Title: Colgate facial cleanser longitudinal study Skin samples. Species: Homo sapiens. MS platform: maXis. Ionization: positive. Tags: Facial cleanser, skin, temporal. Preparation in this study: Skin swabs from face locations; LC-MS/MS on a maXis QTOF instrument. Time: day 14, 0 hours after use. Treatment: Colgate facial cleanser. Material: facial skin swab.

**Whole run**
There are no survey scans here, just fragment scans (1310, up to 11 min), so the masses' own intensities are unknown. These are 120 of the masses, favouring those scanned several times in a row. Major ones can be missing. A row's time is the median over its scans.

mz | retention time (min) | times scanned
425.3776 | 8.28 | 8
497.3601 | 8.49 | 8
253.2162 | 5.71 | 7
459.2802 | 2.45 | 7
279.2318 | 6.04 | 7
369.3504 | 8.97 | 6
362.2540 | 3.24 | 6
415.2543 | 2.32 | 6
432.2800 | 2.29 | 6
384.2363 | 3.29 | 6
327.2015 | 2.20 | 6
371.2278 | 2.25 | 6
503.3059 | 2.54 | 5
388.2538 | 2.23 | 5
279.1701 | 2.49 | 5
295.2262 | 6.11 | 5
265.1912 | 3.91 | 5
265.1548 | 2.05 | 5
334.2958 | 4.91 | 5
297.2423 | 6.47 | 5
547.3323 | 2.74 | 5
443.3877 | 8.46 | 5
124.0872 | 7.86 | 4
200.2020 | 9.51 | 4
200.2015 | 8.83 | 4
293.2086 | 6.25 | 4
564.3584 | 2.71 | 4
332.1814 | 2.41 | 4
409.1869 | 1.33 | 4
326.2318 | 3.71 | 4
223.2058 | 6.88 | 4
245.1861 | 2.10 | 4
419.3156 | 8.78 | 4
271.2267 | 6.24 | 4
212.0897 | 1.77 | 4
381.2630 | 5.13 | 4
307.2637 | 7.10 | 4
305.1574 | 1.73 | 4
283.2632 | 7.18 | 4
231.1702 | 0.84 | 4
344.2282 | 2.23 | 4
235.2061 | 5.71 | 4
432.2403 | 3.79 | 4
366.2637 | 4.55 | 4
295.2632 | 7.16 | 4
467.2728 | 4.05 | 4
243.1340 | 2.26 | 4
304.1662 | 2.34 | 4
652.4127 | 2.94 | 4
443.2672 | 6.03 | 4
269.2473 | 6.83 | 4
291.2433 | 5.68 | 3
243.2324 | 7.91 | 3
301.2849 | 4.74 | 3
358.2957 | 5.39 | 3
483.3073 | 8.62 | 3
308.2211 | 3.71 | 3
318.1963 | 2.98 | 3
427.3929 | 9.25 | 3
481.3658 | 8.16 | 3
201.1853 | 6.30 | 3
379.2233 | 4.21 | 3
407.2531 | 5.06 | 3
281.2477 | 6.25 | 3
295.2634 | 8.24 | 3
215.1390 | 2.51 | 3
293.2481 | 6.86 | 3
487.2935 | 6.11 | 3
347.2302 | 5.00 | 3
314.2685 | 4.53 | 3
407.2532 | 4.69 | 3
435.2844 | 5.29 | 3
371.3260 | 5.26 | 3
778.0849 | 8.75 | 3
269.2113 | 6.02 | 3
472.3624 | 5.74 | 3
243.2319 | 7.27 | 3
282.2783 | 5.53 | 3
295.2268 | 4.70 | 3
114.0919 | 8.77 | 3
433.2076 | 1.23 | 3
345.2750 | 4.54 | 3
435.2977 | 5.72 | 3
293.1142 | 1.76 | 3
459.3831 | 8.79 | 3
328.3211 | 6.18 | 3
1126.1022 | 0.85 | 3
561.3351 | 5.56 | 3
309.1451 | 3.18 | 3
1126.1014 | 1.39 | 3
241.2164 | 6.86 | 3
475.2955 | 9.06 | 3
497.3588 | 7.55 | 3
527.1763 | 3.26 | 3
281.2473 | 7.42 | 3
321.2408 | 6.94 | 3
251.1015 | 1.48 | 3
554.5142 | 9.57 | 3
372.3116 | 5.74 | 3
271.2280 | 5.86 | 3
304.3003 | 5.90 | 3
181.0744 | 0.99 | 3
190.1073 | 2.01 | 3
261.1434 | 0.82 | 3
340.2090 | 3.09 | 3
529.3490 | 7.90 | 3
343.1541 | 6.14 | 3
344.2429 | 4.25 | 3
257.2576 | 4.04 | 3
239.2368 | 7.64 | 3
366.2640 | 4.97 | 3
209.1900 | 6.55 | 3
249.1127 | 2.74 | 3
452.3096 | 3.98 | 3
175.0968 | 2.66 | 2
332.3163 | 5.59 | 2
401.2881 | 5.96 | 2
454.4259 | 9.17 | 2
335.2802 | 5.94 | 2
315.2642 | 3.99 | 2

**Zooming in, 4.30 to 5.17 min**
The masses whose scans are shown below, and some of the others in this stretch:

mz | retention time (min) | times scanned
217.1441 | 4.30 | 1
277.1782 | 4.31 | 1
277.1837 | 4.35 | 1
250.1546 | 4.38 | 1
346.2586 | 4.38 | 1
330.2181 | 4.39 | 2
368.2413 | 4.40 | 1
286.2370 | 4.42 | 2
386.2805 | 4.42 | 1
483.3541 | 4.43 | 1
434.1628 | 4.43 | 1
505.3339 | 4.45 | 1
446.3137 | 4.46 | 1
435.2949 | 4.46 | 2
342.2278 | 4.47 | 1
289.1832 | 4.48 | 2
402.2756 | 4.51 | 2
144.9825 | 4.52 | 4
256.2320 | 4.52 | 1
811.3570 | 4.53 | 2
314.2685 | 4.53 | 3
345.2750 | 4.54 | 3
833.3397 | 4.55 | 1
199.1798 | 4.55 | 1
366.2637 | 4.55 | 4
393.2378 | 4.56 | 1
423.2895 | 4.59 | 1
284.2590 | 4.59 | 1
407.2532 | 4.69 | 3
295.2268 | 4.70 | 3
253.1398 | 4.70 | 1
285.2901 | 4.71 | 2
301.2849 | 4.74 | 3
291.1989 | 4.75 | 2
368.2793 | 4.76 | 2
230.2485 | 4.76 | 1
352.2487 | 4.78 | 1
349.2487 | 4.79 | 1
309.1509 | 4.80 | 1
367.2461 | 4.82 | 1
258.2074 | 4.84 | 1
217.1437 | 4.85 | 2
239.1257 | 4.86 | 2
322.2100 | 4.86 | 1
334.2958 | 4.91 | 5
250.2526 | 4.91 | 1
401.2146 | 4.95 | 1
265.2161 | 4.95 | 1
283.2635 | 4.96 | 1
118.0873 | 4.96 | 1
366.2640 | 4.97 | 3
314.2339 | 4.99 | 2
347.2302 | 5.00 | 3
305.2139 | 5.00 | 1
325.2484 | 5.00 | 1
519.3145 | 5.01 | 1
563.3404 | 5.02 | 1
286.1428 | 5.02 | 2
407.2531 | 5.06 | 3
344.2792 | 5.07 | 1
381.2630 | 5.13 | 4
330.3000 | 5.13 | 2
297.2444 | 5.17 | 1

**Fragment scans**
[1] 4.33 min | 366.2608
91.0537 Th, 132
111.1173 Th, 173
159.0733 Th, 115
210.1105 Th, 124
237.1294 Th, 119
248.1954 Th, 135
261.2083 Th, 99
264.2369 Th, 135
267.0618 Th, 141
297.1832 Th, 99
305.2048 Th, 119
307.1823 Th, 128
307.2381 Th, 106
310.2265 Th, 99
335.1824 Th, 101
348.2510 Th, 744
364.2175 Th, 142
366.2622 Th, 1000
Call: Best ion formula, uncertain: C21H36NO4+. A better scan would help confirm this.

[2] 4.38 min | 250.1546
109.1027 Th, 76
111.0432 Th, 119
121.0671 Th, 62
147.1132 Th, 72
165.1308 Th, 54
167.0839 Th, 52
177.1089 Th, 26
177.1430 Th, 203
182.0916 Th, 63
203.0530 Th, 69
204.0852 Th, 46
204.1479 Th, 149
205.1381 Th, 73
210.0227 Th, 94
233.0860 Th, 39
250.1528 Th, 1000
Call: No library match. No formula scored well. Precursor loses CH2O2 to 204.1479, C5H8 to 182.0916.

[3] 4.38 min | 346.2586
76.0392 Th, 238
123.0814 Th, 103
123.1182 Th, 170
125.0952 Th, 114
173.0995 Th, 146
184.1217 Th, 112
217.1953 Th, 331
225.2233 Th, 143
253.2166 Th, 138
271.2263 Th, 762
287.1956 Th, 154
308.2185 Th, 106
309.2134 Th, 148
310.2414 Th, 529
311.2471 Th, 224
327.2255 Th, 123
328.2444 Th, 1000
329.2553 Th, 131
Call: Best ion formula, uncertain: C18H36NO5+.

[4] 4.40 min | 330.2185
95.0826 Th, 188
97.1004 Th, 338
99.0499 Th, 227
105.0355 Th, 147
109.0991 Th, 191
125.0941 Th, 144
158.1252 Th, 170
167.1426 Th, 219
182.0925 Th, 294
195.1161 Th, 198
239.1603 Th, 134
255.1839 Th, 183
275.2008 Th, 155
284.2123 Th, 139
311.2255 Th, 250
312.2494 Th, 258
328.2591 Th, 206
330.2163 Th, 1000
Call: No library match. No formula scored well. Precursor loses CH2O2 to 284.2123. Low-mass fragments fit 97.1004 C7H13+.

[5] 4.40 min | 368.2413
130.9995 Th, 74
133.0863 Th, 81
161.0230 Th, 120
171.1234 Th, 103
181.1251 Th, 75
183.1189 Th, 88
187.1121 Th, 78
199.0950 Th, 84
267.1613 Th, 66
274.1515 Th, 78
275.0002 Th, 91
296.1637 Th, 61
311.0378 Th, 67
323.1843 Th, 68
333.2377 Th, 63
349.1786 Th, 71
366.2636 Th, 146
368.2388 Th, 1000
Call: Best ion formula, uncertain: C18H35NNaO5+. Another ion of the same compound would help confirm this.

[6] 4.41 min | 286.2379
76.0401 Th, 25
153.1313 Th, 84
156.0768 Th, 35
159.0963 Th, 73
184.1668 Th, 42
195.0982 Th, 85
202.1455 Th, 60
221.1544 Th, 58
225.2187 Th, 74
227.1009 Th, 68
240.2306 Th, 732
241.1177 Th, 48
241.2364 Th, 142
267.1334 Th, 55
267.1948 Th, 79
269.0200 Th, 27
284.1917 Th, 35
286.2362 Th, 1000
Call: Best ion formula, uncertain: C16H32NO3+.
Candidates for C16H31NO3 [M+H]+, with the chance of each: 2-(2-oxotridecylamino)propanoic acid, CCCCCCCCCCCC(=O)CNC(C)C(=O)O, p=0.11; other, p=0.89
Peak assignments: 286.2362 = C16H32NO3+ (precursor); 240.2306 = C15H30NO+ (loss of CH2O2)

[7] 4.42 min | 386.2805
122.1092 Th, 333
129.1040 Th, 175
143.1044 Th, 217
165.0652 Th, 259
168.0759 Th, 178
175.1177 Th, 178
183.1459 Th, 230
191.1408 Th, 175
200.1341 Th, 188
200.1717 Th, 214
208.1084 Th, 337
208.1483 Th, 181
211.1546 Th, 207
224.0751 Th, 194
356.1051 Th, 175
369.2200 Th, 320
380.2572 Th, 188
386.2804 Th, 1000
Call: Best ion formula, uncertain: C23H36N3O2+. A better scan would help confirm this.

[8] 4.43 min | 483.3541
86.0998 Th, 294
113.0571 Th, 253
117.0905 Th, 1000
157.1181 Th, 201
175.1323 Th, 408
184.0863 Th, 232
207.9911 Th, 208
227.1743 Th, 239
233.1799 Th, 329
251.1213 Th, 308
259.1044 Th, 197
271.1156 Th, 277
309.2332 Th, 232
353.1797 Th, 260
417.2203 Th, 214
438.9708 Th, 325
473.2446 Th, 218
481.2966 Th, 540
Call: Composition C24H51O9+; not identified further. A better scan would help confirm this. Much of the strong signal is not assigned to this ion.

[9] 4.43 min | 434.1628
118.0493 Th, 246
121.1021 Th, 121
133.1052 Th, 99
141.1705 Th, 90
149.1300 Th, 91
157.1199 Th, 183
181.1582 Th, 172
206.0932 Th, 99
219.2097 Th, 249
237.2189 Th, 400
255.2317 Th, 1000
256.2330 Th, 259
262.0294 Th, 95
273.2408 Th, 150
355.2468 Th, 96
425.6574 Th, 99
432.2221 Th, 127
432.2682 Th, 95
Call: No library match. No formula scored well. Low-mass fragments fit 121.1021 C9H13+, 118.0493 C4H8NO3+.

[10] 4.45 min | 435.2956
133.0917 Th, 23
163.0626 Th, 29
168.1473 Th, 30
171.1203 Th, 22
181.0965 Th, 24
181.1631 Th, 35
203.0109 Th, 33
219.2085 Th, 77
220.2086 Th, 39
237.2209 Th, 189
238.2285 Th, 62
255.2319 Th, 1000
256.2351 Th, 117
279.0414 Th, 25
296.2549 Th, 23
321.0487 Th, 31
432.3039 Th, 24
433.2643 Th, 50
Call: Best ion formula, uncertain: C22H43O8+.
Candidates for C22H42O8 [M+H]+, with the chance of each: 16-(beta-glucopyranosyloxy)hexadecanoic acid, O=C(O)CCCCCCCCCCCCCCCOC1OC(CO)C(O)C(O)C1O, p=0.20; CCCCCCCCCCCCC(=O)OC(C)COC1OC(CO)C(O)C(O)C1O, p=0.03; other, p=0.77
Peak assignments: 255.2319 = C16H31O2+; 237.2209 = C16H29O+

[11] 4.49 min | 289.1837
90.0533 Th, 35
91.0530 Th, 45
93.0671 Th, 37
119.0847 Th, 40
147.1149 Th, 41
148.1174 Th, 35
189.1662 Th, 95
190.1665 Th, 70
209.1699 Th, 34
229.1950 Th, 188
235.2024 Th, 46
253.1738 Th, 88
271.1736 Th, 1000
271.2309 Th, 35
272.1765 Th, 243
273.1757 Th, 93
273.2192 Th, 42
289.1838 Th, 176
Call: Likely formula C15H28O3S ([M+H]+, ion C15H29O3S+). A better scan would help confirm this.
Peak assignments: 289.1838 = C15H29O3S+ (precursor); 271.1736 = C15H27O2S+ (loss of H2O); 189.1662 = C11H25S+; 91.0530 = C7H7+

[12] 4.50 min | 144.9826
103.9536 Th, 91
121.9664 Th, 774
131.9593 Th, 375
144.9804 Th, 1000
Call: Reads as inorganic or metal-containing ion.

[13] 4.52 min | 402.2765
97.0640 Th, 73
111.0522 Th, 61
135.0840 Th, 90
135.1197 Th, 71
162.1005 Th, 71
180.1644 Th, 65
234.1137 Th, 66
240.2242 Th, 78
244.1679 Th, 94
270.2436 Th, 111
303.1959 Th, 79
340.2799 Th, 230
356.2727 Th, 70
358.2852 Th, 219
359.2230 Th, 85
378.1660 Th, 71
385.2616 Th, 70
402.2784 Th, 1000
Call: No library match. Formula candidates: C20H40N3O3S+, score 0.24. Precursor loses CO2 to 358.2852, CH2O2 to 356.2727, C6H10O5 to 240.2242.

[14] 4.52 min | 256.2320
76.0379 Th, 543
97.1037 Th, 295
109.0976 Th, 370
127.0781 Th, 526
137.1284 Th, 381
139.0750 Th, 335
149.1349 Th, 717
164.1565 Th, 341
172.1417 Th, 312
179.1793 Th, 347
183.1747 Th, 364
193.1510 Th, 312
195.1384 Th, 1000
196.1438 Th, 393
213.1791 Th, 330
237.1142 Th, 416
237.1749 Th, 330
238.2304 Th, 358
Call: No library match. No formula scored well.

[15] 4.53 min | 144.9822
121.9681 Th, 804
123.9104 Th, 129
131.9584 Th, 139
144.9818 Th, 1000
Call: Best ion formula, uncertain: C5H2N2NaS+. A better scan would help confirm this.

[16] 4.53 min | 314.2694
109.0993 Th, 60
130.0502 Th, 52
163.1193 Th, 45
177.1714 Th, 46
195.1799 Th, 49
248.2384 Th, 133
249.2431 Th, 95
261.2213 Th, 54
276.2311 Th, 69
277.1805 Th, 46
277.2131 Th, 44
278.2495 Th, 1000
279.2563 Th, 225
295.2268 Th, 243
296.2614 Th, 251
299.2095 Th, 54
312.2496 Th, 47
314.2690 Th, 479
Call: Composition C18H36NO3+; not identified further. A better scan would help confirm this.
Peak assignments: 314.2690 = C18H36NO3+ (precursor); 278.2495 = C18H32NO+ (loss of 2 H2O); 261.2213 = C18H29O+ (loss of 2 H2O + NH3); 248.2384 = C17H30N+; 130.0502 = C5H8NO3+

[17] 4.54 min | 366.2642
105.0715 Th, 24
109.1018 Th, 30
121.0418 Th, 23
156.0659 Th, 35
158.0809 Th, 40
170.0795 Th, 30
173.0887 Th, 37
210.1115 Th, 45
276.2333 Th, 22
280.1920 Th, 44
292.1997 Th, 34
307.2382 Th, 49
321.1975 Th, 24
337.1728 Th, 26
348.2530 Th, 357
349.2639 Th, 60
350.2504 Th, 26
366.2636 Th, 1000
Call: Best ion formula, uncertain: C21H36NO4+.
Peak assignments: 366.2636 = C21H36NO4+ (precursor); 348.2530 = C21H34NO3+ (loss of H2O); 280.1920 = C16H26NO3+ (loss of C5H10O); 276.2333 = C18H30NO+ (loss of C3H6O3); 210.1115 = C11H16NO3+; 170.0795 = C8H12NO3+; 158.0809 = C7H12NO3+; 156.0659 = C7H10NO3+; 109.1018 = C8H13+

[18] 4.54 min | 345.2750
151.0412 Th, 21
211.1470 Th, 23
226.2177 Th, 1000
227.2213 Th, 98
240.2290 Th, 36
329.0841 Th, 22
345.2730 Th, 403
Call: [M+H]+ of C18H36N2O4; a weak lead is CCCCCCCCCCCC(=O)NCCN(CCO)CC(=O)O or something close to it.
Peak assignments: 345.2730 = C18H37N2O4+ (precursor); 226.2177 = C14H28NO+

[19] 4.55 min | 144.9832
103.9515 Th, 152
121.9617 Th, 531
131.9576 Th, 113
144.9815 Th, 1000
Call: Best ion formula, uncertain: C5H2N2NaS+. A better scan would help confirm this.

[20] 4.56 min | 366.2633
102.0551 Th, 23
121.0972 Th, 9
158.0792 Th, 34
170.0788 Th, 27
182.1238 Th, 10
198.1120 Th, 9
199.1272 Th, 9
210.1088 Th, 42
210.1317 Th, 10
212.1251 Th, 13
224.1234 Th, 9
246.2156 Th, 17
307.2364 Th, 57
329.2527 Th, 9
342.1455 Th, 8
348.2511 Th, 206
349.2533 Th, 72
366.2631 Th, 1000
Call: Best ion formula, uncertain: C21H36NO4+.

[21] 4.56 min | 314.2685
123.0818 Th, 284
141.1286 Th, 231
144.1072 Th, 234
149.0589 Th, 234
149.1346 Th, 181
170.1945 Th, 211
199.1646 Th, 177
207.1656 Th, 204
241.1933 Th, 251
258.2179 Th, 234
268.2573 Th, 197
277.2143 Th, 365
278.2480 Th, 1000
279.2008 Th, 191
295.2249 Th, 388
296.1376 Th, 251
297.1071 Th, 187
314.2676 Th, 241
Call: Composition C18H36NO3+; not identified further. Much of the strong signal is not assigned to this ion.

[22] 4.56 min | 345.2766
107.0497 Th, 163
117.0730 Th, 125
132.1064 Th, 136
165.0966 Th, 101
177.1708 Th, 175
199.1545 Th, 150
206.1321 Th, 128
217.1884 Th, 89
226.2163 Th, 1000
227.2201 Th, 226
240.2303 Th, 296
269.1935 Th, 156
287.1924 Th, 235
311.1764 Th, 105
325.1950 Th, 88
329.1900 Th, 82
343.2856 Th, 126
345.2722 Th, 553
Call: Best ion formula, uncertain: C18H37N2O4+. A better scan would help confirm this.

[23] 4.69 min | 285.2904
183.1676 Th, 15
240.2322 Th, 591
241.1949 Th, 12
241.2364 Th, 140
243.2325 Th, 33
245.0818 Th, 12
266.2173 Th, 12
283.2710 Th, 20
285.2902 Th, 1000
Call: [M+H]+ of C17H36N2O; a weak lead is N-[3-(Dimethylamino)propyl]dodecanamide, CCCCCCCCCCCC(=O)NCCCN(C)C or something close to it.
Peak assignments: 285.2902 = C17H37N2O+ (precursor); 240.2322 = C15H30NO+ (loss of C2H7N)

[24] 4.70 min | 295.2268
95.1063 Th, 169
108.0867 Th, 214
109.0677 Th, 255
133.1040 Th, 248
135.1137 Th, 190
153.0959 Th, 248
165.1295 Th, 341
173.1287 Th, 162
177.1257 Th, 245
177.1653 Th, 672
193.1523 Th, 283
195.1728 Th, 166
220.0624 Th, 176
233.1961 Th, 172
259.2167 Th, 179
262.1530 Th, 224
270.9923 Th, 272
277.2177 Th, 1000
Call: Composition C18H31O3+; not identified further. Much of the strong signal is not assigned to this ion.

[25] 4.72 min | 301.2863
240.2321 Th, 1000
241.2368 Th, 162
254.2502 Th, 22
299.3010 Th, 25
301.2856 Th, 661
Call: Likely formula C17H36N2O2 ([M+H]+, ion C17H37N2O2+). A better scan would help confirm this.
Candidates for C17H36N2O2 [M+H]+, with the chance of each: lauramidopropyl dimethylamine oxide, CCCCCCCCCCCC(=O)NCCC[N+](C)(C)[O-], p=0.40; other, p=0.60
Peak assignments: 301.2856 = C17H37N2O2+ (precursor); 240.2321 = C15H30NO+ (loss of C2H7NO)

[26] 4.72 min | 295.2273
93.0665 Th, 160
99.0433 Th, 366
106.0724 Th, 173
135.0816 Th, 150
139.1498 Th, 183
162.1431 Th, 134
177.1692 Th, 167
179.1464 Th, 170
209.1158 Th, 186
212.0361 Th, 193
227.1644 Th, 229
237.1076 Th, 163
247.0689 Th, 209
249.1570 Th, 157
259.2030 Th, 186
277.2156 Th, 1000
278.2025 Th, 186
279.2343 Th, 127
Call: Likely formula C18H30O3 ([M+H]+, ion C18H31O3+).

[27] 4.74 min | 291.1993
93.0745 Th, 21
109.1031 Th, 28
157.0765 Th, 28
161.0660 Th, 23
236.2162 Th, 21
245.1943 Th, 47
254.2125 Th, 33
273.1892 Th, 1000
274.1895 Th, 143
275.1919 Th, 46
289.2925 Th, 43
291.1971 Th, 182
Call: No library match. Formula candidates: C15H31O3S+, score 0.59. Top candidate: [M+H]+ of C15H30O3S. Under C15H31O3S+: fragments: 273.1892 C15H29O2S+, 245.1943 C14H29OS+. Precursor loses H2O to 273.1892.

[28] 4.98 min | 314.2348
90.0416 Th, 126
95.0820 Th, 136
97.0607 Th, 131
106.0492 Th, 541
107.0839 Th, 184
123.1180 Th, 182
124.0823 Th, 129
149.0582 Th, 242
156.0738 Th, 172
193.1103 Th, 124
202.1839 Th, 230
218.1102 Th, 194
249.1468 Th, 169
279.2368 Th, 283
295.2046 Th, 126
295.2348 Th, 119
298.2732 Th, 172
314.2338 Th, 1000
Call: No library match. No formula scored well. Low-mass fragments fit 123.1180 C9H15+, 106.0492 C3H8NO3+.

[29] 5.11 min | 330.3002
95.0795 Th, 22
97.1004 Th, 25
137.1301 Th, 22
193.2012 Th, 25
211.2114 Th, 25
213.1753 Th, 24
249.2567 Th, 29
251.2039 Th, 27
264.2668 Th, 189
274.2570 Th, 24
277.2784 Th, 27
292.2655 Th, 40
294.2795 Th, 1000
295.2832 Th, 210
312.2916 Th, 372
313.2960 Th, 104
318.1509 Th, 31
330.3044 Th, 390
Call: Likely formula C19H39NO3 ([M+H]+, ion C19H40NO3+).
Peak assignments: 312.2916 = C19H38NO2+ (loss of H2O); 294.2795 = C19H36NO+ (loss of 2 H2O); 264.2668 = C18H34N+

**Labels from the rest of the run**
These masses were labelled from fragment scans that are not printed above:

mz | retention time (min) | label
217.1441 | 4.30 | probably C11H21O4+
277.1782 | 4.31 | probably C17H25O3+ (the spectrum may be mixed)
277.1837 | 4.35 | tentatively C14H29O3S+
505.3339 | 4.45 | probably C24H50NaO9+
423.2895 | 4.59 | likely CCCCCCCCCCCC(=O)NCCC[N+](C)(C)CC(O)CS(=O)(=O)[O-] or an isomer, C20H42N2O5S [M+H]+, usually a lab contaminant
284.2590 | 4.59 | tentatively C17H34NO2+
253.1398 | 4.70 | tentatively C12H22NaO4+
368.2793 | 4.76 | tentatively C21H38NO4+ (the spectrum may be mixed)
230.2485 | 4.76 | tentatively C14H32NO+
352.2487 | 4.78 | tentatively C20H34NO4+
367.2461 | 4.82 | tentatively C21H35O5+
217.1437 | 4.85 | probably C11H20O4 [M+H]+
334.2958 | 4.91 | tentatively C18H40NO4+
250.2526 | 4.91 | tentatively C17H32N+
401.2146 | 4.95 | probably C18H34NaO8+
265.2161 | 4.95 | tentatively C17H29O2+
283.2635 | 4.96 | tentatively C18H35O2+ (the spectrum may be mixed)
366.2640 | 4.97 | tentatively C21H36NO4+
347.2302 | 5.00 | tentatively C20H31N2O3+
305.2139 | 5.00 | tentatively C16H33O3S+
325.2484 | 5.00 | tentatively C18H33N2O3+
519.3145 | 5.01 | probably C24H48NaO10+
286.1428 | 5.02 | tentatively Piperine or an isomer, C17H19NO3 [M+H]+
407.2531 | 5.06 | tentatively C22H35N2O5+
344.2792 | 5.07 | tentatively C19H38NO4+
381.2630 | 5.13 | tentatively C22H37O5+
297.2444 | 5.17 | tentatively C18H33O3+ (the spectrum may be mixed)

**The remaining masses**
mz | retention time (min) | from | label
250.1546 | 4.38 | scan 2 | unassigned
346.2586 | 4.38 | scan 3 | tentatively C18H36NO5+
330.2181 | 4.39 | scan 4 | unassigned
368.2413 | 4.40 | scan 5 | tentatively C18H35NNaO5+
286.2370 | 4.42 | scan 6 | tentatively C16H32NO3+
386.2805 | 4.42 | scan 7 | tentatively C23H36N3O2+
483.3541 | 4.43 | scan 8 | probably C24H51O9+ (the spectrum may be mixed)
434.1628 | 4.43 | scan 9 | unassigned
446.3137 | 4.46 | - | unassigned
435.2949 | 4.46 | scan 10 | tentatively C22H43O8+
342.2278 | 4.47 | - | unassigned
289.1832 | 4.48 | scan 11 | probably C15H28O3S [M+H]+
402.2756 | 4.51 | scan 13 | unassigned
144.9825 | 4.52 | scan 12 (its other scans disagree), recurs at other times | probably an inorganic or metal-containing ion (perhaps background, or a peak's tail)
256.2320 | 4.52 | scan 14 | unassigned
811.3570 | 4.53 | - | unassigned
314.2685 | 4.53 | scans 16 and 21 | probably C18H36NO3+
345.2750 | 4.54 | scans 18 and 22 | tentatively CCCCCCCCCCCC(=O)NCCN(CCO)CC(=O)O or an isomer, C18H36N2O4 [M+H]+, usually a lab contaminant
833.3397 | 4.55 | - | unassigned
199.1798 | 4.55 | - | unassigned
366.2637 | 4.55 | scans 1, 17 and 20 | tentatively C21H36NO4+
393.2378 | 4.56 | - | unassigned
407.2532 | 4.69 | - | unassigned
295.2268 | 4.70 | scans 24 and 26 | probably C18H30O3 [M+H]+
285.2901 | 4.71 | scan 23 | tentatively N-[3-(Dimethylamino)propyl]dodecanamide or an isomer, C17H36N2O [M+H]+, usually a lab contaminant
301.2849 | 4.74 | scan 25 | probably C17H36N2O2 [M+H]+
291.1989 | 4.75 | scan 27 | unassigned
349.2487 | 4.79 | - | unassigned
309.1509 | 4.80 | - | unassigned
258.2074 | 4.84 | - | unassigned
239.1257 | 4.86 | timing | probably [M+Na]+ of the molecule that gives 217.1437 (C11H20O4)
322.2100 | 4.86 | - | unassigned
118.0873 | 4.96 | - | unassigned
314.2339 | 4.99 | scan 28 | unassigned
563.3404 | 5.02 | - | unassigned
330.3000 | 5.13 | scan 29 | probably C19H39NO3 [M+H]+

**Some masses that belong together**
- At 4.85 min, 2 masses probably come from one molecule, C11H20O4: 217.1437 [M+H]+ and 239.1257 [M+Na]+.